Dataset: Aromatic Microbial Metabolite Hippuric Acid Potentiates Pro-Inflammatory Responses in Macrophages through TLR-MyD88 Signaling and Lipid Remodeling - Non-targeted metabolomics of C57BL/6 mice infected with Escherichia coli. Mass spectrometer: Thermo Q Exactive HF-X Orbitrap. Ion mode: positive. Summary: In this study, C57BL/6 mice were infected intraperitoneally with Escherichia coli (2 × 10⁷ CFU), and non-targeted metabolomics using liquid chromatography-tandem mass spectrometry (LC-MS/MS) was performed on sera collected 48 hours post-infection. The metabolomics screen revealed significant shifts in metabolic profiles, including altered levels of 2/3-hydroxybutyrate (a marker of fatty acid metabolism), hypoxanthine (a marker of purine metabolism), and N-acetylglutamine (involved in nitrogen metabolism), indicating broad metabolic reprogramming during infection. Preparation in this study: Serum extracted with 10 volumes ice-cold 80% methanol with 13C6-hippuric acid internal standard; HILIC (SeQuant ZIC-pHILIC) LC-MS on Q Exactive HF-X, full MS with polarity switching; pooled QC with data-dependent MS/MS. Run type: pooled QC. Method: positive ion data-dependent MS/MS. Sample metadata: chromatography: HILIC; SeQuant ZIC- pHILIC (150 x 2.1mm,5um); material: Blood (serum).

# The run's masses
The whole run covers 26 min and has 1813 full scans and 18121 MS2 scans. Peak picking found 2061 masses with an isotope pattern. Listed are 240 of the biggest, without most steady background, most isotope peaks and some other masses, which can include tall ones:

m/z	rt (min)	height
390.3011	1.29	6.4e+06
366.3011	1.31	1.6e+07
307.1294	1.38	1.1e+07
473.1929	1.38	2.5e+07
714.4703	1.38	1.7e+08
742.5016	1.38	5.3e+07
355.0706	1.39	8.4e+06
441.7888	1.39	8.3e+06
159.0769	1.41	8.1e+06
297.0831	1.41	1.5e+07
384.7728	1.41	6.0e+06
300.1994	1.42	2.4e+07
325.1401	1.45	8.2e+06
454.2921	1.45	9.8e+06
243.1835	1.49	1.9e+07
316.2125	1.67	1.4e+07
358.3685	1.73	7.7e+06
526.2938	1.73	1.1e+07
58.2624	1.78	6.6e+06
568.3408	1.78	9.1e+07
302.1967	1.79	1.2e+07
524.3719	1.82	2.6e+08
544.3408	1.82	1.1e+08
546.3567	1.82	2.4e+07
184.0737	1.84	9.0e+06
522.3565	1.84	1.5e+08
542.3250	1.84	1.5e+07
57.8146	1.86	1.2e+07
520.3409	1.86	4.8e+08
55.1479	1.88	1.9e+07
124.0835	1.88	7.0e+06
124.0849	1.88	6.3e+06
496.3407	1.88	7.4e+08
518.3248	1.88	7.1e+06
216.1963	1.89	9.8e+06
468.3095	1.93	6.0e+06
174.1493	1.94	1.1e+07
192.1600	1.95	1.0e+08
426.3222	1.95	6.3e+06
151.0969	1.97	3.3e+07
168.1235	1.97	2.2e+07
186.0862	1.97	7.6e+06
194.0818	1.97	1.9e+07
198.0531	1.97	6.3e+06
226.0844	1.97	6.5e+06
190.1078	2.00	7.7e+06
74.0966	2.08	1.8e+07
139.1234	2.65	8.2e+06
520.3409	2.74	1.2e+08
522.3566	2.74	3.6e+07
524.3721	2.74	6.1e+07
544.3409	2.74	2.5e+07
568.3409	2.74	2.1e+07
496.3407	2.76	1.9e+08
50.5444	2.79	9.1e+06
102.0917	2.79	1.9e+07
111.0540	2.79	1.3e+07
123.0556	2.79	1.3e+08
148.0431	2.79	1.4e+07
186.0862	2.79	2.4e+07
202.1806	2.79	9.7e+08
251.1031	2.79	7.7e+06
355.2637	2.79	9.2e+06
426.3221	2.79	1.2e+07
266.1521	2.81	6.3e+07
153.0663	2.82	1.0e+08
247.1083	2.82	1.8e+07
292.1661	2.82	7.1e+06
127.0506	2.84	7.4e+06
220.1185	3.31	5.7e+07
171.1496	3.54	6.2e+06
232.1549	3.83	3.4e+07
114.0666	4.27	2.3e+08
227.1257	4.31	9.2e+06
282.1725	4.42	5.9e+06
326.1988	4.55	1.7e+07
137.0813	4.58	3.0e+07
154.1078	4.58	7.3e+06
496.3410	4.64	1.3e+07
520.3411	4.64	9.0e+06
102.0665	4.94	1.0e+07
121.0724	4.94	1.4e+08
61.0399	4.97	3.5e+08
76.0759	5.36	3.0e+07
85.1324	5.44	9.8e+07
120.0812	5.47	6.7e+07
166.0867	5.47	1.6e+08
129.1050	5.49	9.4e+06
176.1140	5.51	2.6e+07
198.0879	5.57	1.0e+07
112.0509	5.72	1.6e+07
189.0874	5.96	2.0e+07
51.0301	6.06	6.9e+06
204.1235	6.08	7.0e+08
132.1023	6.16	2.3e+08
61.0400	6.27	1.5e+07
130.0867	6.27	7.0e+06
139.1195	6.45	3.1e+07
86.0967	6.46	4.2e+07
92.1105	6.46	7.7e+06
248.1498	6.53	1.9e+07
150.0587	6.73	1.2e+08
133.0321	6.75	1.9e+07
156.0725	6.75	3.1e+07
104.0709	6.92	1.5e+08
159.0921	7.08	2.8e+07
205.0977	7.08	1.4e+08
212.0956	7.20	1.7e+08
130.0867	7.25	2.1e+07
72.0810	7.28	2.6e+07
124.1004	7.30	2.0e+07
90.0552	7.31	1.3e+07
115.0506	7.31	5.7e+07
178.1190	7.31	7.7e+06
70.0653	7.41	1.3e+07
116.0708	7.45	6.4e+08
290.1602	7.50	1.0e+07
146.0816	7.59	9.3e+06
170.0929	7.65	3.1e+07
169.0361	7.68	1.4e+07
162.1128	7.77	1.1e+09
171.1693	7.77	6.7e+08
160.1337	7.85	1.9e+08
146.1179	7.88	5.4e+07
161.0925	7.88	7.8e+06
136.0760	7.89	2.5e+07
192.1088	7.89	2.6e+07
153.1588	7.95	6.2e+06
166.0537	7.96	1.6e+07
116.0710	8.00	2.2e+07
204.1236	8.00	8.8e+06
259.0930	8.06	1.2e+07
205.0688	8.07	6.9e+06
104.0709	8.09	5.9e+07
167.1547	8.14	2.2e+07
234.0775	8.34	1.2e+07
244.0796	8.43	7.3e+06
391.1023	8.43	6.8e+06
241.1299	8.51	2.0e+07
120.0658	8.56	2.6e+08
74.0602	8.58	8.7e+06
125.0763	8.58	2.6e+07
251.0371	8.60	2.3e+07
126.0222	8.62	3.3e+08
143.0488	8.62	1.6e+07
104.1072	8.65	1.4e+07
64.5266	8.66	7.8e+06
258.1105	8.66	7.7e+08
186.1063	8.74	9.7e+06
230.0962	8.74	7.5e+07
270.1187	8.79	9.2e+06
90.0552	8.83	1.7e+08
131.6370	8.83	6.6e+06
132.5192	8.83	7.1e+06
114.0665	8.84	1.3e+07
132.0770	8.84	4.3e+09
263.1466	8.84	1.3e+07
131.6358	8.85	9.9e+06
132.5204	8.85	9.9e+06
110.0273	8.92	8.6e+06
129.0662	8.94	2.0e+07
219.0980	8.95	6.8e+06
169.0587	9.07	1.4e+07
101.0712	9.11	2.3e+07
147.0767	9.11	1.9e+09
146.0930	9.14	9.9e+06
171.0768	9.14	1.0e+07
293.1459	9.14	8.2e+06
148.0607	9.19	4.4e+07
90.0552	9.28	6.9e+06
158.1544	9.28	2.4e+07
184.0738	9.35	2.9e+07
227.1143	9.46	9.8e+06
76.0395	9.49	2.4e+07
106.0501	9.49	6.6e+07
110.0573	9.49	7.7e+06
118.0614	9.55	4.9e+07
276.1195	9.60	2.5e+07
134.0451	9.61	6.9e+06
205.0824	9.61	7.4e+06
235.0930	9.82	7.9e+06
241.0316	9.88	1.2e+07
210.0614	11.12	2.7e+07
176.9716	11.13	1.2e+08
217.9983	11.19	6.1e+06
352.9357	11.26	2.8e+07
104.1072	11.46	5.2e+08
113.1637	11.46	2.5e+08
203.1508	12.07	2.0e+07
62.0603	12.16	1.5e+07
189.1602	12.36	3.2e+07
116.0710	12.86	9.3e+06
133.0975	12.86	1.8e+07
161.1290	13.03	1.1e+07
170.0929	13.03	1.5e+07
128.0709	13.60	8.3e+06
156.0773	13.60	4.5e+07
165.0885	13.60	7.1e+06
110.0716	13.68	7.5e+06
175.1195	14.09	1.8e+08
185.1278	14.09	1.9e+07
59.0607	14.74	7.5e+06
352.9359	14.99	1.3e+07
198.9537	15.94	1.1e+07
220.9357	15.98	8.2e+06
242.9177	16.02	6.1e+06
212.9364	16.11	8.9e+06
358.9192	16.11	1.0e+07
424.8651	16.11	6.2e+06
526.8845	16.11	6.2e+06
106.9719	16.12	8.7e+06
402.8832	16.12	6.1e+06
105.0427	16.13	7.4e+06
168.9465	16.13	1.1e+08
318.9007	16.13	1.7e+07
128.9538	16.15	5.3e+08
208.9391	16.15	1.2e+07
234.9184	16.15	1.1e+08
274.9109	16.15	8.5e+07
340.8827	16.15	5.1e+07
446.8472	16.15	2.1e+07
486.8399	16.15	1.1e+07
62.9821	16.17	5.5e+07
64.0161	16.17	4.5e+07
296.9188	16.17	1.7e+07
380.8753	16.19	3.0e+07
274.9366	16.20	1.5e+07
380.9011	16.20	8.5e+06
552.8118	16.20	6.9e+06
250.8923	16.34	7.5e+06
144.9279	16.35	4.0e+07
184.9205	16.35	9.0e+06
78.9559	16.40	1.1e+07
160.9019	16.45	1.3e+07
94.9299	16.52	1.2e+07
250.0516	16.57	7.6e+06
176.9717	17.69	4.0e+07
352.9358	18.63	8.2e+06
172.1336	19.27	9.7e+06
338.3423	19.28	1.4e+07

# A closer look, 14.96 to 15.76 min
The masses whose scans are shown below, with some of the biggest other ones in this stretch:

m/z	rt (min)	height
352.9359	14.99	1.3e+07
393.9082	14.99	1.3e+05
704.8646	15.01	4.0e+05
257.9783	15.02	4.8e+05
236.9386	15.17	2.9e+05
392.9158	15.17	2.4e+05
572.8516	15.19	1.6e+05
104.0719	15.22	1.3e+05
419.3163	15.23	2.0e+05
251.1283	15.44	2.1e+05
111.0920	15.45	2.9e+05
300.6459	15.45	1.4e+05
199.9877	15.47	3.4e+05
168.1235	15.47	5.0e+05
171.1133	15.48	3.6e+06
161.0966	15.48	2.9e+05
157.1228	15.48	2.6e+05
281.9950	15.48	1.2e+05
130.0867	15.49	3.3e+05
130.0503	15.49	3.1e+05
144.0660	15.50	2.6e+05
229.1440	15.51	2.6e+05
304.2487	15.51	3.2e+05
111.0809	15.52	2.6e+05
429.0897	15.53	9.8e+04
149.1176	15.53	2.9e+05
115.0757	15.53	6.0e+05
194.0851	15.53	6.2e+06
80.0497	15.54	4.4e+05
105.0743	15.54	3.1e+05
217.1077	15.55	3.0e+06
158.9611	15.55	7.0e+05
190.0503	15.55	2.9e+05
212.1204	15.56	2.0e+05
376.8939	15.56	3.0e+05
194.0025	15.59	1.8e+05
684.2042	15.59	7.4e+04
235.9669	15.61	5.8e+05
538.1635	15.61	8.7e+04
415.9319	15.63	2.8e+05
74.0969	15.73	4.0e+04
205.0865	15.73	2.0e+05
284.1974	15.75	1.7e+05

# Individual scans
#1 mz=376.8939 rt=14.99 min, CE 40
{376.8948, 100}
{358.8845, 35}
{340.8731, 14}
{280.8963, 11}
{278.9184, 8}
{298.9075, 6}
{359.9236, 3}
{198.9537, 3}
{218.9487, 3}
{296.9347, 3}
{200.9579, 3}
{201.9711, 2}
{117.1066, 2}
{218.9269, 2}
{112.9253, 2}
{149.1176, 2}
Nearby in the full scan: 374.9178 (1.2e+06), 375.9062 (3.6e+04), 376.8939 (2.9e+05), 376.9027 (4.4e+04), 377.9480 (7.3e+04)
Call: Reads as inorganic or metal-containing ion. Confidence 0.80.

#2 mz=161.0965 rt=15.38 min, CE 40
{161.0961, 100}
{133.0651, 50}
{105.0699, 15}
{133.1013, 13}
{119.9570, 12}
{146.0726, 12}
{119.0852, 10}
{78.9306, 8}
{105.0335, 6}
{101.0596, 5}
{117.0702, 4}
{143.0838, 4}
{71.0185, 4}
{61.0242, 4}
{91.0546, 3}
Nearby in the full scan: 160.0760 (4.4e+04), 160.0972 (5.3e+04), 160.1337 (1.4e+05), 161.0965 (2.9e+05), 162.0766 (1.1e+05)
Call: The ion is C11H13O+. Confidence 1.00.

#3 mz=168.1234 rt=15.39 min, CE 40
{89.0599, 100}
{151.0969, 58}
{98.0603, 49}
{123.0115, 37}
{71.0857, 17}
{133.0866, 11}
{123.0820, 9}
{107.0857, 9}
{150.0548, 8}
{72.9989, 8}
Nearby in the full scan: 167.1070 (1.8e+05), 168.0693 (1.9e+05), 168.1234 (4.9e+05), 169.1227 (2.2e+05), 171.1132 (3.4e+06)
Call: The ion is C6H18NO4+. Confidence 1.00.

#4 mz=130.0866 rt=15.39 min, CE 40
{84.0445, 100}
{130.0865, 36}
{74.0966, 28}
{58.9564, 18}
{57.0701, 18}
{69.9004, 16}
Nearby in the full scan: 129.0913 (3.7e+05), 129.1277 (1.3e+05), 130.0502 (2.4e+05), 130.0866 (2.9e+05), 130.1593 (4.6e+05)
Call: The ion is C6H12NO2+. Confidence 0.99.

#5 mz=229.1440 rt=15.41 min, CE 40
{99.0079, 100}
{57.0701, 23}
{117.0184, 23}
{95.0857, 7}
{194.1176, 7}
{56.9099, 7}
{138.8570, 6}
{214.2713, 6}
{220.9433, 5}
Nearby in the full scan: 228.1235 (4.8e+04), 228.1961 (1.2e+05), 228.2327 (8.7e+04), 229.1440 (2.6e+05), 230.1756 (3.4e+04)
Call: Ion C12H21O4+, likely [M+H]+ of C12H20O4; structure open. Confidence 0.97.

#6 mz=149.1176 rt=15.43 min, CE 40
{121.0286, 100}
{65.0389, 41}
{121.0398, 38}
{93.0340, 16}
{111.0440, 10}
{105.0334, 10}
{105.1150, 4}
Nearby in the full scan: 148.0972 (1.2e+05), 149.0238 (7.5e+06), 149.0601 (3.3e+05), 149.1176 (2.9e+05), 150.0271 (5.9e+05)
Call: Best ion formula, uncertain: C7H17O3+. The spectrum may be mixed.

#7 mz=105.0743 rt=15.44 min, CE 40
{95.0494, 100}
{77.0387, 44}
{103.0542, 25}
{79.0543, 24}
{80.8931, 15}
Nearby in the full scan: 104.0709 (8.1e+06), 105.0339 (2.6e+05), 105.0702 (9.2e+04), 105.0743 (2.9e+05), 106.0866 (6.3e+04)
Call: Formula: undetermined. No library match. The spectrum may be mixed.

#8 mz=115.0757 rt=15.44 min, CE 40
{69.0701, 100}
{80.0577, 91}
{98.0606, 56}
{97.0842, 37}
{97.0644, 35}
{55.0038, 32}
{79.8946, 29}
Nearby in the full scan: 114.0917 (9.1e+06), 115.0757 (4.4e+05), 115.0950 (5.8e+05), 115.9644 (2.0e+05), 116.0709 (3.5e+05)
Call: Mass differences fit H2O to 97.0644, CH2O2 to 69.0701. Ion C6H11O2+, likely [M+H]+ of C6H10O2; structure open. The spectrum may be mixed.

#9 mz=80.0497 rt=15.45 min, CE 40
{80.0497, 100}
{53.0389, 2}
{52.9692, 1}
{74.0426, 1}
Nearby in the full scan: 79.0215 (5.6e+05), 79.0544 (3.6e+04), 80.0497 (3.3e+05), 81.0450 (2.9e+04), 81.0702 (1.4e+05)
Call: The ion is C5H6N+. Confidence 1.00.

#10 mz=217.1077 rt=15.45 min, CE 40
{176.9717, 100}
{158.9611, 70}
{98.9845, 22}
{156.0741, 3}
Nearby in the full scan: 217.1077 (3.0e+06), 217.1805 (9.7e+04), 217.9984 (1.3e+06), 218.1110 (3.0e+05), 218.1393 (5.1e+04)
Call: Reads as inorganic or metal-containing ion. This scan alone may not settle the call. Confidence 0.78.

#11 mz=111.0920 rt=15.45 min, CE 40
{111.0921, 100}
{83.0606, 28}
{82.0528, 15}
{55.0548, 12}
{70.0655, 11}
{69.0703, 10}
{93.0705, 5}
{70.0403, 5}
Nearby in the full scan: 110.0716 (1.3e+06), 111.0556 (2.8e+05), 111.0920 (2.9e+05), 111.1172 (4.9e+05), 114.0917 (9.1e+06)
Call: The ion is C6H11N2+. Confidence 1.00.

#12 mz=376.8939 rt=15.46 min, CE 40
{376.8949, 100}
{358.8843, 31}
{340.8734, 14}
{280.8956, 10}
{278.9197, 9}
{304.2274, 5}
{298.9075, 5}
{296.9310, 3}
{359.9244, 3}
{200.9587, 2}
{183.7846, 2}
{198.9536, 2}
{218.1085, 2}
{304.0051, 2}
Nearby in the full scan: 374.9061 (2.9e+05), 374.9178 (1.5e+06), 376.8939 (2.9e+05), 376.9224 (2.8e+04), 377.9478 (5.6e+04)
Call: Reads as inorganic or metal-containing ion. Confidence 0.80.

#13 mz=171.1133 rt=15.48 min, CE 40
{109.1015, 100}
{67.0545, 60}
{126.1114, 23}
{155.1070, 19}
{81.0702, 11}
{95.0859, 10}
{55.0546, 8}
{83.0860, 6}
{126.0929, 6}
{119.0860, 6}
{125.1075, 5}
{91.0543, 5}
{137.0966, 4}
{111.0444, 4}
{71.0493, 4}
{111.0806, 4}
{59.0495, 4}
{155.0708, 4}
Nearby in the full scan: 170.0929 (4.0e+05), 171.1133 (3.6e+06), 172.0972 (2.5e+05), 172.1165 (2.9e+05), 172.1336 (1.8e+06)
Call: The ion is C8H15N2O2+.

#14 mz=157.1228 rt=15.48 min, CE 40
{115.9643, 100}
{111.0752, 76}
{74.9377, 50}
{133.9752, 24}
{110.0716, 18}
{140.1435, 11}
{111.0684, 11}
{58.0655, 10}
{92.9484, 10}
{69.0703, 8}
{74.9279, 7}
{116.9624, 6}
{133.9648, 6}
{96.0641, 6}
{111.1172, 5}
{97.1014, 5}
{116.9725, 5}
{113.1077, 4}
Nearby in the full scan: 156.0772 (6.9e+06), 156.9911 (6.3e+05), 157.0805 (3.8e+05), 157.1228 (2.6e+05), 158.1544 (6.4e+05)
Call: Best ion formula, uncertain: C9H17O2+. The call may need more than this one scan. Some main peaks are unassigned, so the spectrum may be mixed. The spectrum may be mixed.

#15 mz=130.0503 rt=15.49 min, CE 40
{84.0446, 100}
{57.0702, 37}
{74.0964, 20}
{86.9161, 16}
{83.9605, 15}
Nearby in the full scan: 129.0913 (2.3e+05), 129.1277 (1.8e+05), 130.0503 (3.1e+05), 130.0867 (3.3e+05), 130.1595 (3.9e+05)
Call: Mass differences fit CH2O2 to 84.0446. The ion is C5H8NO3+. Confidence 1.00. The spectrum may be mixed.

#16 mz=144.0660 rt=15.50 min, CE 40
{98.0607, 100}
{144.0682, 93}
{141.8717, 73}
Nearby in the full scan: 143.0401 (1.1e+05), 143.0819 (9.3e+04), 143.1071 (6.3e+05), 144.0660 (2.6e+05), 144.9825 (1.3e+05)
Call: Mass differences fit CH2O2 to 98.0607. Best ion formula, uncertain: C6H10NO3+. This scan alone may not settle the call. Confidence 0.89.

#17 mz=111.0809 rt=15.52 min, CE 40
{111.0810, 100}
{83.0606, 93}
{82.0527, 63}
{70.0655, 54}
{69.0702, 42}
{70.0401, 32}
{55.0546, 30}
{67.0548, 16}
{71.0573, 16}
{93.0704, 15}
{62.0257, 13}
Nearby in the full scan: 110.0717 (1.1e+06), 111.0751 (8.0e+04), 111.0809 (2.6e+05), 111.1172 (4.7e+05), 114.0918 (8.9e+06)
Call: Mass differences fit C2H2O to 69.0702. Small ions: 83.0606 C4H7N2+, 70.0655 C4H8N+, 70.0401 C2H4N3+, 69.0702 C5H9+, 55.0546 C4H7+. Formula: undetermined. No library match. The spectrum may be mixed.

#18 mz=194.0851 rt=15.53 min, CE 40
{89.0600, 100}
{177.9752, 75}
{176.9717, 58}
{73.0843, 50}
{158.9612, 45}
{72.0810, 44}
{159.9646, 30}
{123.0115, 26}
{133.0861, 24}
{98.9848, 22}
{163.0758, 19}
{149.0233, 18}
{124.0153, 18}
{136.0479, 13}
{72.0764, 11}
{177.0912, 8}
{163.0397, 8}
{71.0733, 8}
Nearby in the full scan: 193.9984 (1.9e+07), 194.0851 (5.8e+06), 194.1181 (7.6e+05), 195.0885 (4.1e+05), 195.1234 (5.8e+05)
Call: The ion is C7H16NO3S+. Another ion of the same compound would help confirm this. Some main peaks are unassigned, so the spectrum may be mixed. The spectrum may be mixed.

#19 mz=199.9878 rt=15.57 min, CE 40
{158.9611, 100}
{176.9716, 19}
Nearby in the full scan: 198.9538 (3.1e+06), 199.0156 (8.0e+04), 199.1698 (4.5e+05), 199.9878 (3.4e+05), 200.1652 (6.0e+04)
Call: Best ion formula, uncertain: C3H8NO5P2+. Confidence 0.51.

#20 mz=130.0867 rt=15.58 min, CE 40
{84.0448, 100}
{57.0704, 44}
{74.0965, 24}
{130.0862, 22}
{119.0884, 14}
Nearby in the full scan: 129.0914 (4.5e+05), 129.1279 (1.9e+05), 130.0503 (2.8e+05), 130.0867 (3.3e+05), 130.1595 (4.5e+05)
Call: Mass differences fit C2H6O to 84.0448. Ion C6H12NO2+, likely [M+H]+ of C6H11NO2; structure open. Confidence 0.85. The spectrum may be mixed.

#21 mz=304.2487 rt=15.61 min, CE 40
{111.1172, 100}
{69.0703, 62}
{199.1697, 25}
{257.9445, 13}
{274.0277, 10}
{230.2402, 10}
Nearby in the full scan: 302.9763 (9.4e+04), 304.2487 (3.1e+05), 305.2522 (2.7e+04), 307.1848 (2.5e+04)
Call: [M+NH4]+ of C16H30O4; probably 2,2,4-Trimethyl-1,3-pentadienol diisobutyrate, CC(C)C(=O)OCC(C)(C)C(OC(=O)C(C)C)C(C)C or a near isomer. Confidence 0.81. Class: Carboxylic acids and derivatives.
Candidates for C16H30O4 [M+NH4]+, with the chance of each:
- 2,2,4-Trimethyl-1,3-pentadienol diisobutyrate, CC(C)C(=O)OCC(C)(C)C(OC(=O)C(C)C)C(C)C, p=44%
- something else, p=56%

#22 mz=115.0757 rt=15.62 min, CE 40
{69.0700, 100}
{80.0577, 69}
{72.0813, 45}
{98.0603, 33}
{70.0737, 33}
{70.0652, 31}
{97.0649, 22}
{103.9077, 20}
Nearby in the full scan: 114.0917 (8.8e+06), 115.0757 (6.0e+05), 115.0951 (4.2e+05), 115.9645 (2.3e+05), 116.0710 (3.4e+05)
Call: Mass differences fit H2O to 97.0649, CH2O2 to 69.0700. Small ions: 97.0649 C6H9O+, 70.0652 C4H8N+, 69.0700 C5H9+. Formula: undetermined. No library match.

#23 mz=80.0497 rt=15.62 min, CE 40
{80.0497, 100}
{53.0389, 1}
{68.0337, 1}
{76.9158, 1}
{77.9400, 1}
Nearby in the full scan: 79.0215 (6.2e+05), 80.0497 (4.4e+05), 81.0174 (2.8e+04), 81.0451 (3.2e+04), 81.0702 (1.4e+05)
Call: Mass differences fit HCN to 53.0389. The ion is C5H6N+.

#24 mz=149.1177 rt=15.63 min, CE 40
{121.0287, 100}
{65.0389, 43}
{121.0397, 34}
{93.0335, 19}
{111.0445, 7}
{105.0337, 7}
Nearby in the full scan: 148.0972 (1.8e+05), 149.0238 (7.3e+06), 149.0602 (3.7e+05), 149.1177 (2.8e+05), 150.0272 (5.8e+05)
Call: Best ion formula, uncertain: C7H17O3+. The spectrum may be mixed.

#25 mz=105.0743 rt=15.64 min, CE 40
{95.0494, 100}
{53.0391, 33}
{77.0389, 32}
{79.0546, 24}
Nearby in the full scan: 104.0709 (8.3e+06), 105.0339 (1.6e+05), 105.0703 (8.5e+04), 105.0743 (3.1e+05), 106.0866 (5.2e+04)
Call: Best ion formula, uncertain: C4H10NO2+. The selected precursor is its M+1 isotope peak.

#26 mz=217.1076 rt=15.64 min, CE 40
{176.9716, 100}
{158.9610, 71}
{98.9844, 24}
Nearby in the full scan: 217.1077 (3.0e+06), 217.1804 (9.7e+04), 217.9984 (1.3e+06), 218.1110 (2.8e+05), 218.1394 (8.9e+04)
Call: Reads as inorganic or metal-containing ion. This scan alone may not settle the call. Confidence 0.78.

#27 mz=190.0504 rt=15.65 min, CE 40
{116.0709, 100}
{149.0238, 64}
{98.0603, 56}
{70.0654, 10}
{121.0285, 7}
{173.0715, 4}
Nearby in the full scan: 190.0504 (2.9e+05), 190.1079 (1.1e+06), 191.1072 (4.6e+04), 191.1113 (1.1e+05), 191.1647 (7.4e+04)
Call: Best ion formula, uncertain: C10H8NO3+. The spectrum may be mixed.

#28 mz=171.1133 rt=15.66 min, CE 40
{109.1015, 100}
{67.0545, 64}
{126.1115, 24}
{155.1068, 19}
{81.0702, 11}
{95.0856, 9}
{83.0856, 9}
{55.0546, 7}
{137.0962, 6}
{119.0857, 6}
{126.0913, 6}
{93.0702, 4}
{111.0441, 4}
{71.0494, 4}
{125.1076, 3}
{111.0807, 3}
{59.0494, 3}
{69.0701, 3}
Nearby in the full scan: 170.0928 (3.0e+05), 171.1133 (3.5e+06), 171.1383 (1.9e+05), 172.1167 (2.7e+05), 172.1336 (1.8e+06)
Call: The ion is C8H15N2O2+.

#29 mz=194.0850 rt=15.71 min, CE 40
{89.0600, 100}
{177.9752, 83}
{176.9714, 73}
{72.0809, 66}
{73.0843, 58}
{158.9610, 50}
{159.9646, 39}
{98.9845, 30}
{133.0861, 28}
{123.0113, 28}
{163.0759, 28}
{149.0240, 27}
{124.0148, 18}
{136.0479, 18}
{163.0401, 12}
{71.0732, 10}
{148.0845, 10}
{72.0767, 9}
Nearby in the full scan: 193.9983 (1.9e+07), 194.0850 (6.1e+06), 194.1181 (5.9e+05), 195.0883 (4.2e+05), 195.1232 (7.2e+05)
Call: The ion is C7H16NO3S+. Another ion of the same compound would help confirm this. Some main peaks are unassigned, so the spectrum may be mixed. The spectrum may be mixed.

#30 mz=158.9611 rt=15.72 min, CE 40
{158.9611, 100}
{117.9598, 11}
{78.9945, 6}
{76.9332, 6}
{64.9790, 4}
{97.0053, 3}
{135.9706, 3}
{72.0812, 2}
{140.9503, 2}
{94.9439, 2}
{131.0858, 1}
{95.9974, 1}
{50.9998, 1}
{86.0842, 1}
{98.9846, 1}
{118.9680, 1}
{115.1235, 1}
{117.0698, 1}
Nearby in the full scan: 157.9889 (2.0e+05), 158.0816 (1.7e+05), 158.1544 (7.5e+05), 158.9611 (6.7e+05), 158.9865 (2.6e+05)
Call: Mass differences fit H2O to 140.9503, CH2O2 + H2O to 94.9439, HPO3 to 78.9945. The ion is CH5O5P2+. Another ion of the same compound would help confirm this.

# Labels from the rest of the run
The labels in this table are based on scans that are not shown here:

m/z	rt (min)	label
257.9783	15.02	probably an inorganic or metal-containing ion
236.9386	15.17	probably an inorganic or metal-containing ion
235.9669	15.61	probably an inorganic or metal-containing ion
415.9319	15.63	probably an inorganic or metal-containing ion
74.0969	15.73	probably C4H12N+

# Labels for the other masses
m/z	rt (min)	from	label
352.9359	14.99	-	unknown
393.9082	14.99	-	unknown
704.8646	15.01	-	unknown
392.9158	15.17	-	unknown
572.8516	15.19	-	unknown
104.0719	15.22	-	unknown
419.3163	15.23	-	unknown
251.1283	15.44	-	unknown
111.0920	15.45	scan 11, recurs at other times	C6H11N2+ (perhaps background, or a peak's tail)
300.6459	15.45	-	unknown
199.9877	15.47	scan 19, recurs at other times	tentatively C3H8NO5P2+ (perhaps background, or a peak's tail)
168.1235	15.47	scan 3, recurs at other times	C6H18NO4+ (perhaps background, or a peak's tail)
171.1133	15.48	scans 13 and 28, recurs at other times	probably C8H15N2O2+ (perhaps background, or a peak's tail)
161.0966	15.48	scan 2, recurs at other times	C11H13O+ (perhaps background, or a peak's tail)
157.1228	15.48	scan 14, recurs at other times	tentatively C9H17O2+ (the spectrum may be mixed) (perhaps background, or a peak's tail)
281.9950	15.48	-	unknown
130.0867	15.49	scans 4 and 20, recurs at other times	probably C6H11NO2 [M+H]+ (the spectrum may be mixed) (perhaps background, or a peak's tail)
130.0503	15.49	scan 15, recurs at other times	C5H8NO3+ (the spectrum may be mixed) (perhaps background, or a peak's tail)
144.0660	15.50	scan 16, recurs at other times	tentatively C6H10NO3+ (perhaps background, or a peak's tail)
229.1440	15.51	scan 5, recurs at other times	probably C12H20O4 [M+H]+ (perhaps background, or a peak's tail)
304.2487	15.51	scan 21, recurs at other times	likely 2,2,4-Trimethyl-1,3-pentadienol diisobutyrate or an isomer, C16H30O4 [M+NH4]+, usually a lab contaminant (perhaps background, or a peak's tail)
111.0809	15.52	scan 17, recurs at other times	unknown (perhaps background, or a peak's tail)
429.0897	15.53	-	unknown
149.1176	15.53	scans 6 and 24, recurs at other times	tentatively C7H17O3+ (the spectrum may be mixed) (perhaps background, or a peak's tail)
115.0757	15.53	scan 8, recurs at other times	probably C6H10O2 [M+H]+ (the spectrum may be mixed) (perhaps background, or a peak's tail)
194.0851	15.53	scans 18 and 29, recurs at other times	probably C7H16NO3S+ (the spectrum may be mixed) (perhaps background, or a peak's tail)
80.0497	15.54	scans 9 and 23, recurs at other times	C5H6N+ (perhaps background, or a peak's tail)
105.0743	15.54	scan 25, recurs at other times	perhaps an isotope peak of C4H10NO2+ (perhaps background, or a peak's tail)
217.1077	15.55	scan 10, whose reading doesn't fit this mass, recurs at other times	unknown (perhaps background, or a peak's tail)
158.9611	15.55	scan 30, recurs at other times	probably CH5O5P2+ (perhaps background, or a peak's tail)
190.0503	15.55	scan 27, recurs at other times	tentatively C10H8NO3+ (the spectrum may be mixed) (perhaps background, or a peak's tail)
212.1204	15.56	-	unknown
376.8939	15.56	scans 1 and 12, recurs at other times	probably an inorganic or metal-containing ion (perhaps background, or a peak's tail)
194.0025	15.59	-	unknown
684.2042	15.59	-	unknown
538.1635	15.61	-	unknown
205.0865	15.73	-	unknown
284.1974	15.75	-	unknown